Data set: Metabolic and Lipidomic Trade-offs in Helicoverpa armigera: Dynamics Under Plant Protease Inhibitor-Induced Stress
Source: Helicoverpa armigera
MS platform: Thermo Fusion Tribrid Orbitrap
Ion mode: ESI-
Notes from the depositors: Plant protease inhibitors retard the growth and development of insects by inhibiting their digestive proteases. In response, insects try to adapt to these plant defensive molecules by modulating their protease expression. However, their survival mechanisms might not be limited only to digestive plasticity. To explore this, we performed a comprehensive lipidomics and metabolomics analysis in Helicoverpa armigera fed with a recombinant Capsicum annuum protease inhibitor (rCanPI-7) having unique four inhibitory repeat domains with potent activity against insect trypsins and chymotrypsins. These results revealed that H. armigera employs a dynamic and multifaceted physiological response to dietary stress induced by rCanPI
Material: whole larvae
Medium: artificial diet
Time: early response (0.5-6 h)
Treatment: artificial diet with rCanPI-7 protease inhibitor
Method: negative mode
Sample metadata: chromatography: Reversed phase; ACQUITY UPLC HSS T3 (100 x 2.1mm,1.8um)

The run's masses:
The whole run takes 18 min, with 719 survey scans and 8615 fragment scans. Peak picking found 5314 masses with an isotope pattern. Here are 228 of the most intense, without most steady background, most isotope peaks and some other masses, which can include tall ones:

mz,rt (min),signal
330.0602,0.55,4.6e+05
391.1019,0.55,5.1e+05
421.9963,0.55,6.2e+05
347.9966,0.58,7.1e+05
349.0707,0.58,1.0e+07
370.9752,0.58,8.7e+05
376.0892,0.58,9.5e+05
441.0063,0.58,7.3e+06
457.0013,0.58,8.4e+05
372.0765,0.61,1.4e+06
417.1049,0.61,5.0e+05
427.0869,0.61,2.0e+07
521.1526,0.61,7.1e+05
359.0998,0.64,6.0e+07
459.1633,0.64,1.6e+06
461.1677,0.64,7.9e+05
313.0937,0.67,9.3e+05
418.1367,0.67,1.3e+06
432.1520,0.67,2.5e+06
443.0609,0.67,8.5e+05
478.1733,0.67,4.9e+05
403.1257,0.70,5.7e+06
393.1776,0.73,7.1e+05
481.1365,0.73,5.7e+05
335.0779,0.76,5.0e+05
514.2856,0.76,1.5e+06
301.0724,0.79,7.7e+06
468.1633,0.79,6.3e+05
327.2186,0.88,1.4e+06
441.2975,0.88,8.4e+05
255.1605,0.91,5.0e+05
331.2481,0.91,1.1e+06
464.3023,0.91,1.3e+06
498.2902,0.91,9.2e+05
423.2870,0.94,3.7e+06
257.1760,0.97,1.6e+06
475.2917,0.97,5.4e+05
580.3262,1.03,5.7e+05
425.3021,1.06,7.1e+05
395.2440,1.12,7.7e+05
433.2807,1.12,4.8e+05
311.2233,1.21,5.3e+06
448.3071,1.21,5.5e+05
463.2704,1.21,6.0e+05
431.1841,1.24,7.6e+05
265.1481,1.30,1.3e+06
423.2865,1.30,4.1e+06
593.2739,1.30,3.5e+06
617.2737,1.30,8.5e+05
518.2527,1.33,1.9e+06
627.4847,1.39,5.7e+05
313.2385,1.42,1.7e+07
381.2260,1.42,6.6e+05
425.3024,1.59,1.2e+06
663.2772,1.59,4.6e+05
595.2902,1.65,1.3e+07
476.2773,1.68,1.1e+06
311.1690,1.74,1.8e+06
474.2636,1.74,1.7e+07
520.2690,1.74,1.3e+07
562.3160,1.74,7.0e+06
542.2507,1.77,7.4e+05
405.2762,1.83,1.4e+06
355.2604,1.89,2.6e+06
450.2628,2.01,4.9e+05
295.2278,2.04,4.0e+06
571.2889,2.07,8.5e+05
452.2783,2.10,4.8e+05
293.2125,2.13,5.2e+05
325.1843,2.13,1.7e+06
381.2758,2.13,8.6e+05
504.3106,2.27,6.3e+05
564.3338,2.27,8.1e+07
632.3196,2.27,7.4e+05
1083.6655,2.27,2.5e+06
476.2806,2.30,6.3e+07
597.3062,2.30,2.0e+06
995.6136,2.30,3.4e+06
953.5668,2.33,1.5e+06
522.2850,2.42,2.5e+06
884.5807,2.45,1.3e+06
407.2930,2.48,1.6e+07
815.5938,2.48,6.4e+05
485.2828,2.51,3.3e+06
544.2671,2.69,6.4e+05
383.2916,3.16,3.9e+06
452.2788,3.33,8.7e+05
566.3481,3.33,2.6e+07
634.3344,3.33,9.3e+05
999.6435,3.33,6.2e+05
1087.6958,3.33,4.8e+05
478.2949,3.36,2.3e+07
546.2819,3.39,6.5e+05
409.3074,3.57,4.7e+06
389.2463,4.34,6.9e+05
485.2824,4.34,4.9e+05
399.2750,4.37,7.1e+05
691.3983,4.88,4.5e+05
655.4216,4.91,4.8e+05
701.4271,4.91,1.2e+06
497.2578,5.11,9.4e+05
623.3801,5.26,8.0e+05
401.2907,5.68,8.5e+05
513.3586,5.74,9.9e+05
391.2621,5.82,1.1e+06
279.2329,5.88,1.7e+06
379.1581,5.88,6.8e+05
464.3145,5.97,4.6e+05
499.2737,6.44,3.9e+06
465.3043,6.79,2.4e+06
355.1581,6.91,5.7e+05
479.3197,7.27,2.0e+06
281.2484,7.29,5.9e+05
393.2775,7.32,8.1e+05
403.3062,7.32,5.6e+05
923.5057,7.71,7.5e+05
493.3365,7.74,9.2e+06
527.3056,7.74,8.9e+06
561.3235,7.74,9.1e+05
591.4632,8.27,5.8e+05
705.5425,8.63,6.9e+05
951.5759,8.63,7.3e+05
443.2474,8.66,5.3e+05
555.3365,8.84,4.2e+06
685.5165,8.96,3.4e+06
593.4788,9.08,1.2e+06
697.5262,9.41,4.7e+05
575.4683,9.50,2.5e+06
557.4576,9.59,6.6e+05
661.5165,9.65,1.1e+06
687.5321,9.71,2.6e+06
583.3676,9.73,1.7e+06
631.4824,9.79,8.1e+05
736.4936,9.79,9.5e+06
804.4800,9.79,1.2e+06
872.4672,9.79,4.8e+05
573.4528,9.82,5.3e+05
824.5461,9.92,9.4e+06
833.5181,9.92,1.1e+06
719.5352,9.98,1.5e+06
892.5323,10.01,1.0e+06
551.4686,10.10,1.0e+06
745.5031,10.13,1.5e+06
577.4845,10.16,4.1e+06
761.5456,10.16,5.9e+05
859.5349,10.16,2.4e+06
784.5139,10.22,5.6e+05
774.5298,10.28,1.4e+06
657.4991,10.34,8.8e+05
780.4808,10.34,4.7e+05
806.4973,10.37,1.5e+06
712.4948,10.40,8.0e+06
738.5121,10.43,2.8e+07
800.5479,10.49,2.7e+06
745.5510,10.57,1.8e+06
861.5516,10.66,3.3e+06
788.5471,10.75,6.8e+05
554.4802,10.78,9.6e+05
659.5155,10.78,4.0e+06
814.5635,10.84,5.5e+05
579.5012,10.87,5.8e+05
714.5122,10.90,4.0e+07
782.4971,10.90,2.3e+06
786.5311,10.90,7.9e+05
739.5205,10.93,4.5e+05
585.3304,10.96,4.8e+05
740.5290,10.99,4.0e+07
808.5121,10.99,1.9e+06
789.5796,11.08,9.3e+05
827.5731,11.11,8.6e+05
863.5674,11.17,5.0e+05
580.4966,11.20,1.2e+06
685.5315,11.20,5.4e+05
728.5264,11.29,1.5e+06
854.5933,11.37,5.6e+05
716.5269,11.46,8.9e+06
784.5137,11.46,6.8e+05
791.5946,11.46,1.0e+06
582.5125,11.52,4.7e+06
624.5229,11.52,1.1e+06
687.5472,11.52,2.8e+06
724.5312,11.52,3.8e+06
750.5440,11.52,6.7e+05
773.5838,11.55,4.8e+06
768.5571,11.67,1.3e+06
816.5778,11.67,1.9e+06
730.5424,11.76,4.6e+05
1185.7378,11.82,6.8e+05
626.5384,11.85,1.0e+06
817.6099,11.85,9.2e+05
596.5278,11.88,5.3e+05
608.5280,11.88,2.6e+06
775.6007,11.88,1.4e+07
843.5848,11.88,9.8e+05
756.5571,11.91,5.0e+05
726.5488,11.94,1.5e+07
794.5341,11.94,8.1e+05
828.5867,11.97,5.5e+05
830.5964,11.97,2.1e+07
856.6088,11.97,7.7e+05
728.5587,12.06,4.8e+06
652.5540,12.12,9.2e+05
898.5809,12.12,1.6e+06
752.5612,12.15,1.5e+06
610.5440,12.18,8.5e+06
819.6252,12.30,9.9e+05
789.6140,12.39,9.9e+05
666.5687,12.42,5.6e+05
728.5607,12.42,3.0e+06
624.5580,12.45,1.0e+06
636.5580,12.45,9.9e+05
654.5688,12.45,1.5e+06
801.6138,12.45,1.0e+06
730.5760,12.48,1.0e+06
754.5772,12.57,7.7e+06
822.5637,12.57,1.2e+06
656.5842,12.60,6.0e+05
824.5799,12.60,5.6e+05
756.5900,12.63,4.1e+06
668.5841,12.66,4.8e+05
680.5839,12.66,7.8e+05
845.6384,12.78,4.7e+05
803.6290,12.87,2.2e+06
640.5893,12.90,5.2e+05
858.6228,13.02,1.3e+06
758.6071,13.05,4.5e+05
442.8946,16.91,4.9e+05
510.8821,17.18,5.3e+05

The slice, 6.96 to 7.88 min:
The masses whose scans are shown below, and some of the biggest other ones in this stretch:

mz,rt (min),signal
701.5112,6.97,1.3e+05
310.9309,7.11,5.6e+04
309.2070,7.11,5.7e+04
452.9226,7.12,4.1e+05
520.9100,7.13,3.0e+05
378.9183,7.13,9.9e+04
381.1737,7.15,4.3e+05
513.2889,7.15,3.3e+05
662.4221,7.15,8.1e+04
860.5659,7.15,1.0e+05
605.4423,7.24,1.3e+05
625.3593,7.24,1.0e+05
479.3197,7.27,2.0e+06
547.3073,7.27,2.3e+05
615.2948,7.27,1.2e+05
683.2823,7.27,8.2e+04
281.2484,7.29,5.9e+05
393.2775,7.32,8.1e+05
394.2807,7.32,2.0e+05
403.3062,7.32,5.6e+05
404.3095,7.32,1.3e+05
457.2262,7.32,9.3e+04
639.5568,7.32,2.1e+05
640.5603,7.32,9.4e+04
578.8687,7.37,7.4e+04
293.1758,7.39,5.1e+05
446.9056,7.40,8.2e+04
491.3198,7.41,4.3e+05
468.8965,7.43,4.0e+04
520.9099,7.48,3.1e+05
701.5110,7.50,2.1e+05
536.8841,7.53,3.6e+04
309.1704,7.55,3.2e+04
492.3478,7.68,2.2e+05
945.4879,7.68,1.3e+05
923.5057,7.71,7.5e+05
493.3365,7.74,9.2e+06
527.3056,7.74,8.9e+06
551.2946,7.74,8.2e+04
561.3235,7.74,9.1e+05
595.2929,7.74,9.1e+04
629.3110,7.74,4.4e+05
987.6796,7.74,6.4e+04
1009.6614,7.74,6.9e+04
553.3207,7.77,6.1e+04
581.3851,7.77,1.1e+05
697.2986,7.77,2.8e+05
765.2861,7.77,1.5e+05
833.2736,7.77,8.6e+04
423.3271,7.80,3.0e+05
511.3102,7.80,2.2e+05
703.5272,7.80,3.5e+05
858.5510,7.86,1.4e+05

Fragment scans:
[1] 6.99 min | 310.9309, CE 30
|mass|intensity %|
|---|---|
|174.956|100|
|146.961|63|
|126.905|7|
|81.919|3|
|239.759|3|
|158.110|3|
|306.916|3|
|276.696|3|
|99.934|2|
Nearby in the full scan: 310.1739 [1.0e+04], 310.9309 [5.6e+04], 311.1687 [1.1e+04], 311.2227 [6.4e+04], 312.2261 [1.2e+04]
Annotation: Reads as inorganic or metal-containing ion. A better scan would help confirm this. Confidence 0.78. The spectrum may be mixed.

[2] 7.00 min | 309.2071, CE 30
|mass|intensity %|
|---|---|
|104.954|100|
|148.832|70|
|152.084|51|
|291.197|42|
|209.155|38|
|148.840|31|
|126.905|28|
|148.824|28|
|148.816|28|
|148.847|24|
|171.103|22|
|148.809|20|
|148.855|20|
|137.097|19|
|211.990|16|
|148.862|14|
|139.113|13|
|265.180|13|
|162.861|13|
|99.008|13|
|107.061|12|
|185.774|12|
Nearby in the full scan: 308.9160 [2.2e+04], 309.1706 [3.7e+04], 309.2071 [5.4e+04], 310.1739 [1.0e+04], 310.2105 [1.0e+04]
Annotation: The ion is C18H29O4-. Some main peaks are unassigned, so the spectrum may be mixed. The spectrum may be mixed.

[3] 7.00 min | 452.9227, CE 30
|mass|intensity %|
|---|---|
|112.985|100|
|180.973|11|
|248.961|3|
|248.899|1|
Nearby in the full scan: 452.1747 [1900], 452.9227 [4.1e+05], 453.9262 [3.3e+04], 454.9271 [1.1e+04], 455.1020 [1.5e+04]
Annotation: Reads as salt cluster ion (C7H7O14Na6-). Confidence 0.96.

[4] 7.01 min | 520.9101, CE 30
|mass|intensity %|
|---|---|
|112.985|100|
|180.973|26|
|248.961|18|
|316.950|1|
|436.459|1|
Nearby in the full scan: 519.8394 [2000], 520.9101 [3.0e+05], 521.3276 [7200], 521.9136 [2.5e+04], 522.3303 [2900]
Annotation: Reads as inorganic or metal-containing ion. Confidence 0.80.

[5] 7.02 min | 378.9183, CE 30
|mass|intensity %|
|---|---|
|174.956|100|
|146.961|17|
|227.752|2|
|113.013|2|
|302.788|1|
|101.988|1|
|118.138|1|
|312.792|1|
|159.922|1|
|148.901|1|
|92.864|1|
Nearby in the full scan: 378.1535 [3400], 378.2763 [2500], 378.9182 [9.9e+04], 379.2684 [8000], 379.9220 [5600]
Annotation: Reads as inorganic or metal-containing ion. A better scan would help confirm this. Confidence 0.78.

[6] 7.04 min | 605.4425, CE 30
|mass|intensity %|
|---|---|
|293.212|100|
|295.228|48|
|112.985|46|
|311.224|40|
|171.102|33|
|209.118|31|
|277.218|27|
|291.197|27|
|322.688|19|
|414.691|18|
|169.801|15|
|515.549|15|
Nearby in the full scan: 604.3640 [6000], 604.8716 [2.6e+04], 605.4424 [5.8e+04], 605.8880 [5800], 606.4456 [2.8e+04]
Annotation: Best ion formula, uncertain: C36H61O7-. A better scan would help confirm this. Confidence 0.69.
Peak formulas, by exact mass:
- 311.224 = C18H31O4-
- 295.228 = C18H31O3-
- 293.212 = C18H29O3-
- 291.197 = C18H27O3-
- 277.218 = C18H29O2-
- 209.118 = C12H17O3-
- 171.102 = C9H15O3-

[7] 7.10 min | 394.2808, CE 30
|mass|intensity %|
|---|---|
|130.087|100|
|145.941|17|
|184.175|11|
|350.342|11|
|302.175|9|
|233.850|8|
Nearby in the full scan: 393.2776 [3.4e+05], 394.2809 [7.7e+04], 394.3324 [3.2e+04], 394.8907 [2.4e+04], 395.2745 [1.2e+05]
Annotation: Tentative formulas, best first: C19H40NO7- 0.11.

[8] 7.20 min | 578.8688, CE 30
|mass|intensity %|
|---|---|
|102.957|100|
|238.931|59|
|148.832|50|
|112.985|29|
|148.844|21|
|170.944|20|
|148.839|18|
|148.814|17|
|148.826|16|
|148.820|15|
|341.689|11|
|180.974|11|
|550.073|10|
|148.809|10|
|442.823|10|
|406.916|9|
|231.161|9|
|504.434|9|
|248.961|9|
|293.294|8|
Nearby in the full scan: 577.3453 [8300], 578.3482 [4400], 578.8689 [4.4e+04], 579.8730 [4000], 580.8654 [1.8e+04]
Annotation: Reads as inorganic or metal-containing ion. Confidence 0.80.

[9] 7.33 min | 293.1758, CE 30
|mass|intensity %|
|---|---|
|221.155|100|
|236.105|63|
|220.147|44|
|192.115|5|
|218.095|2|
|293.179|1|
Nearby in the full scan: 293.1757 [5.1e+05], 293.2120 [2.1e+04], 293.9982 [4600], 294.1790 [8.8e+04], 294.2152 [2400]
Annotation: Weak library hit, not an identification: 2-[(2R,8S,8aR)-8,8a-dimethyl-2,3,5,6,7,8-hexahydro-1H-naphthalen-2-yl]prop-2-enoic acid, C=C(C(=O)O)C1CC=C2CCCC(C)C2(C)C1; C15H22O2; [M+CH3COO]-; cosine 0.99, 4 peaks. Tentative formulas, best first: C17H25O4- 0.90.

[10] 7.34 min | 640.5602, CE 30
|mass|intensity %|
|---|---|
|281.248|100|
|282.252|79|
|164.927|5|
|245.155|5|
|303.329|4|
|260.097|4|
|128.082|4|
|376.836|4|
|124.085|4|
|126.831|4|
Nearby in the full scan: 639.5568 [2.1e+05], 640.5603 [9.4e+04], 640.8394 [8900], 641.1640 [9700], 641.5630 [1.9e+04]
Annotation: Best ion formula, uncertain: C39H75O6-.

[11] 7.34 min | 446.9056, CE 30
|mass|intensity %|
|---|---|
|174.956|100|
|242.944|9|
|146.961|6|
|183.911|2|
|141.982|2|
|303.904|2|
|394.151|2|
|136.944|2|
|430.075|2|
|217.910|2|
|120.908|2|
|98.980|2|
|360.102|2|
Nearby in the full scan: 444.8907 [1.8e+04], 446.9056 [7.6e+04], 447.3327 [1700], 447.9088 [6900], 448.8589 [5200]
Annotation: Reads as inorganic or metal-containing ion. A better scan would help confirm this. Confidence 0.78.

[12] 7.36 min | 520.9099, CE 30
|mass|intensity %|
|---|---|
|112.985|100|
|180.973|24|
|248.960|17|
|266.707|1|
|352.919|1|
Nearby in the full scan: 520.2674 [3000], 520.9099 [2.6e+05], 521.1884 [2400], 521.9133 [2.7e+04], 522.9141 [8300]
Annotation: Reads as inorganic or metal-containing ion. Confidence 0.80.

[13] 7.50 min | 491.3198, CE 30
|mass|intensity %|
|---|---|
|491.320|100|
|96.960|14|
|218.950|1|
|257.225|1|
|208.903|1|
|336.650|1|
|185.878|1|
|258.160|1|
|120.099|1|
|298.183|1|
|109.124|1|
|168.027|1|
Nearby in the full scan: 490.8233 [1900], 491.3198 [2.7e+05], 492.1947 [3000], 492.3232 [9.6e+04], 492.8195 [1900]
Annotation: [M-H]- of C29H48O4S; a weak lead is CCC(C=CC(C)C1CCC2C3CC=C4CC(OS(=O)(=O)O)CCC4(C)C3CCC12C)C(C)C or something close to it. Confidence 0.62.
Peak formulas, by exact mass:
- 491.320 = C29H47O4S- precursor
- 96.960 = HO4S-
Chance of each structure for C29H48O4S [M-H]-:
- CCC(C=CC(C)C1CCC2C3CC=C4CC(OS(=O)(=O)O)CCC4(C)C3CCC12C)C(C)C 0.28
- C=C(C)C(C)C(C)CC(C)C1CCC2C3CC=C4CC(OS(=O)(=O)O)CCC4(C)C3CCC12C 0.12
- Hymenosulfate, CC(=CC(C)C1CCC2C3CC=C4CC(OS(=O)(=O)O)CCC4(C)C3CCC12C)C(C)C(C)C 0.11
- C=C(C)C(C)C=CC(C)C1CCC2(C)C3CCC4CC(OS(=O)(=O)O)CCC4(C)C3CCC12C 0.03
- not listed 0.46

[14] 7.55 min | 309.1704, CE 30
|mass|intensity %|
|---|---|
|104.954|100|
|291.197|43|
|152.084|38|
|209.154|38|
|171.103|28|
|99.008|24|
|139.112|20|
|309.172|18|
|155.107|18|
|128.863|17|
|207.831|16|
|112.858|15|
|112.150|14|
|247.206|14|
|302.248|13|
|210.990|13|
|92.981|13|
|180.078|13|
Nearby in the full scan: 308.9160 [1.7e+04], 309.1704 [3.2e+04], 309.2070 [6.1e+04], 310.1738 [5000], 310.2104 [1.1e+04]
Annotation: Best ion formula, uncertain: C17H25O5-. This spectrum alone may not be enough to confirm it. Some main peaks are unassigned, so the spectrum may be mixed. The spectrum may be mixed.

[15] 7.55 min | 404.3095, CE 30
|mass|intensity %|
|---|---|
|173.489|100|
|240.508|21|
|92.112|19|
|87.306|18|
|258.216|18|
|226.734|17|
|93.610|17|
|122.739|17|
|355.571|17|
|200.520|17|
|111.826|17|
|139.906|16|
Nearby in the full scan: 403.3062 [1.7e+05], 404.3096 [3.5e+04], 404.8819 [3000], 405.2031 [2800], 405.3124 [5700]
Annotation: Best ion formula, uncertain: C22H43O6-. What was isolated is the M+1 isotope of that ion.

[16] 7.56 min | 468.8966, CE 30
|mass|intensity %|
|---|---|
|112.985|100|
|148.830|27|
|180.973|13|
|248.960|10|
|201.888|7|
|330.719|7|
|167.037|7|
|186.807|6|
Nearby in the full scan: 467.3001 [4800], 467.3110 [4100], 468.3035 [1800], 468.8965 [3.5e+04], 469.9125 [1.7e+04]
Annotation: Reads as inorganic or metal-containing ion. Confidence 0.80.

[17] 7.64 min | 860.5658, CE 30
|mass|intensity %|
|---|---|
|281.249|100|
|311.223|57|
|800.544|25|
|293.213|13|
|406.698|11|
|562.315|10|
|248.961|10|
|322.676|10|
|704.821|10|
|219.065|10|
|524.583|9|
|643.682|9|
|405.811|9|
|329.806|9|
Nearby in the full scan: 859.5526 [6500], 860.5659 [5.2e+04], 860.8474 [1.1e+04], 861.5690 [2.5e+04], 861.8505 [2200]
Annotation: A weak lead: PC 36:3;O2, C44H82NO10P, [M+HCOO]-. Confidence 0.74.
Peak formulas, by exact mass:
- 800.544 = C43H79NO10P- (C2H4O2 lost)
- 562.315 = C27H49NO9P-
- 311.223 = C18H31O4-
- 293.213 = C18H29O3-
- 281.249 = C18H33O2-
- 219.065 = C5H16O7P-

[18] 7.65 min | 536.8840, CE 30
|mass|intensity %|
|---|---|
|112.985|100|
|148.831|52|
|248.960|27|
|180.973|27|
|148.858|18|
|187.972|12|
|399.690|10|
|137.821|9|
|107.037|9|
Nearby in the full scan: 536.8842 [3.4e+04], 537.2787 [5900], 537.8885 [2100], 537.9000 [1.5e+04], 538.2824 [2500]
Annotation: Reads as inorganic or metal-containing ion. Confidence 0.80.

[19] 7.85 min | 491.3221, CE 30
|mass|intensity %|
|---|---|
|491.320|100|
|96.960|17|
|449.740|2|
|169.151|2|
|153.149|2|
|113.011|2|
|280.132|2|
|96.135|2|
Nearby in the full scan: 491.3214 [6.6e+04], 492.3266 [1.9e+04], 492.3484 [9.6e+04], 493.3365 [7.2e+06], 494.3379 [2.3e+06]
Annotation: Likely CCC(C=CC(C)C1CCC2C3CC=C4CC(OS(=O)(=O)O)CCC4(C)C3CCC12C)C(C)C or a close isomer (C29H48O4S, [M-H]-). A better scan would help confirm this. Confidence 0.76.
Peak formulas, by exact mass:
- 491.320 = C29H47O4S- precursor
- 96.960 = HO4S-
Chance of each structure for C29H48O4S [M-H]-:
- CCC(C=CC(C)C1CCC2C3CC=C4CC(OS(=O)(=O)O)CCC4(C)C3CCC12C)C(C)C 0.24
- Hymenosulfate, CC(=CC(C)C1CCC2C3CC=C4CC(OS(=O)(=O)O)CCC4(C)C3CCC12C)C(C)C(C)C 0.10
- C=C(C)C(C)C(C)CC(C)C1CCC2C3CC=C4CC(OS(=O)(=O)O)CCC4(C)C3CCC12C 0.09
- CC(C)C(CCC(C)C1CCC2C3CC=C4C5CC5(C)CCC4(C)C3CCC12C)OS(=O)(=O)O 0.05
- not listed 0.52

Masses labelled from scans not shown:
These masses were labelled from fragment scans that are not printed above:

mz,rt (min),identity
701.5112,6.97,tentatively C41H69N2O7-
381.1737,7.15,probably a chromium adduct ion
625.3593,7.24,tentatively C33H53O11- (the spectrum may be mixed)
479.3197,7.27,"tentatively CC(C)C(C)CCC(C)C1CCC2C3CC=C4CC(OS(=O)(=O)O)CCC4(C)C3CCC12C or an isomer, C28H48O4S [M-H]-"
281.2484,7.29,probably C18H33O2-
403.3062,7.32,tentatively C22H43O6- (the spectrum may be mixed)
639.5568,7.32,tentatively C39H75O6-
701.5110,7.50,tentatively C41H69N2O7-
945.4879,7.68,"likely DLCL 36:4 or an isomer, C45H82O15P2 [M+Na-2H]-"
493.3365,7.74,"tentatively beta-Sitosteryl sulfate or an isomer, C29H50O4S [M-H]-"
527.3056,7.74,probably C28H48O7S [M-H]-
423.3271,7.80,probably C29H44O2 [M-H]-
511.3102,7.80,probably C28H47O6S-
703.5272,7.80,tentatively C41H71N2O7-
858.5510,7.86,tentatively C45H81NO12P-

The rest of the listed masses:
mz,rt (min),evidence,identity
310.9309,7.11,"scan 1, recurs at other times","probably an inorganic or metal-containing ion (perhaps background, or a peak's tail)"
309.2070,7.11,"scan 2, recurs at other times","probably C18H29O4- (the spectrum may be mixed) (perhaps background, or a peak's tail)"
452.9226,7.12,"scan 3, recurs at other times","probably a salt cluster ion (perhaps background, or a peak's tail)"
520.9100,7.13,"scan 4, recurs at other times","probably an inorganic or metal-containing ion (perhaps background, or a peak's tail)"
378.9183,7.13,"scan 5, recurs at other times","probably an inorganic or metal-containing ion (perhaps background, or a peak's tail)"
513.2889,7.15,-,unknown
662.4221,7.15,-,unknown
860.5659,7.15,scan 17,"tentatively PC 36:3;O2, C44H82NO10P [M+HCOO]-"
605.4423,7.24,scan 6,tentatively C36H61O7-
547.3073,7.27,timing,probably [M-H+HCOONa]- of the molecule that gives 479.3197 (C28H48O4S)
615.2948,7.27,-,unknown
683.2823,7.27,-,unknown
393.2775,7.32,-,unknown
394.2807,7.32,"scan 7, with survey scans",probably an isotope peak of 393.2775
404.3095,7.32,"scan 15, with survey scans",probably an isotope peak of 403.3062
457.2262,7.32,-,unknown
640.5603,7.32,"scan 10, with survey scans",probably an isotope peak of 639.5568
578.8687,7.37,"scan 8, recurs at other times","probably an inorganic or metal-containing ion (perhaps background, or a peak's tail)"
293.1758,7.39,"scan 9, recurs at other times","unknown (perhaps background, or a peak's tail)"
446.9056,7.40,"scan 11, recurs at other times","probably an inorganic or metal-containing ion (perhaps background, or a peak's tail)"
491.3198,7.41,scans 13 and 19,"likely CCC(C=CC(C)C1CCC2C3CC=C4CC(OS(=O)(=O)O)CCC4(C)C3CCC12C)C(C)C or an isomer, C29H48O4S [M-H]-"
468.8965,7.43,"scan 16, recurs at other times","probably an inorganic or metal-containing ion (perhaps background, or a peak's tail)"
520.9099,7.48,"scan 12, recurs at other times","probably an inorganic or metal-containing ion (perhaps background, or a peak's tail)"
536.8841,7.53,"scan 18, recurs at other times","probably an inorganic or metal-containing ion (perhaps background, or a peak's tail)"
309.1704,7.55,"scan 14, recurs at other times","tentatively C17H25O5- (the spectrum may be mixed) (perhaps background, or a peak's tail)"
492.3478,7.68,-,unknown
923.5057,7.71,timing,probably [M-H]- of the molecule that gives 945.4879 (likely DLCL 36:4 or an isomer)
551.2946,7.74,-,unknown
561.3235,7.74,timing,probably [M-H+HCOONa]- of the molecule that gives 493.3365 (tentatively beta-Sitosteryl sulfate or an isomer)
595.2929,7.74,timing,probably [M-H+HCOONa]- of the molecule that gives 527.3056 (C28H48O7S)
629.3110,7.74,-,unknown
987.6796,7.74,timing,probably [2M-H]- of the molecule that gives 493.3365 (tentatively beta-Sitosteryl sulfate or an isomer)
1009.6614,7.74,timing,probably [2M+Na-2H]- of the molecule that gives 493.3365 (tentatively beta-Sitosteryl sulfate or an isomer)
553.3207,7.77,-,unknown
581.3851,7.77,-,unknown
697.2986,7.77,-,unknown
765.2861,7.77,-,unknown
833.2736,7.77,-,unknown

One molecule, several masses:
- At 7.27 min, 2 masses probably come from one molecule, tentatively CC(C)C(C)CCC(C)C1CCC2C3CC=C4CC(OS(=O)(=O)O)CCC4(C)C3CCC12C or an isomer (C28H48O4S): 479.3197 [M-H]- and 547.3073 [M-H+HCOONa]-.
- At 7.68 min, 2 masses probably come from one molecule, likely DLCL 36:4 or an isomer (C45H82O15P2): 945.4879 [M+Na-2H]- and 923.5057 [M-H]-.
- At 7.74 min, 4 masses probably come from one molecule, tentatively beta-Sitosteryl sulfate or an isomer (C29H50O4S): 493.3365 [M-H]-, 561.3235 [M-H+HCOONa]-, 987.6796 [2M-H]- and 1009.6614 [2M+Na-2H]-.
- At 7.74 min, 2 masses probably come from one molecule, C28H48O7S: 527.3056 [M-H]- and 595.2929 [M-H+HCOONa]-.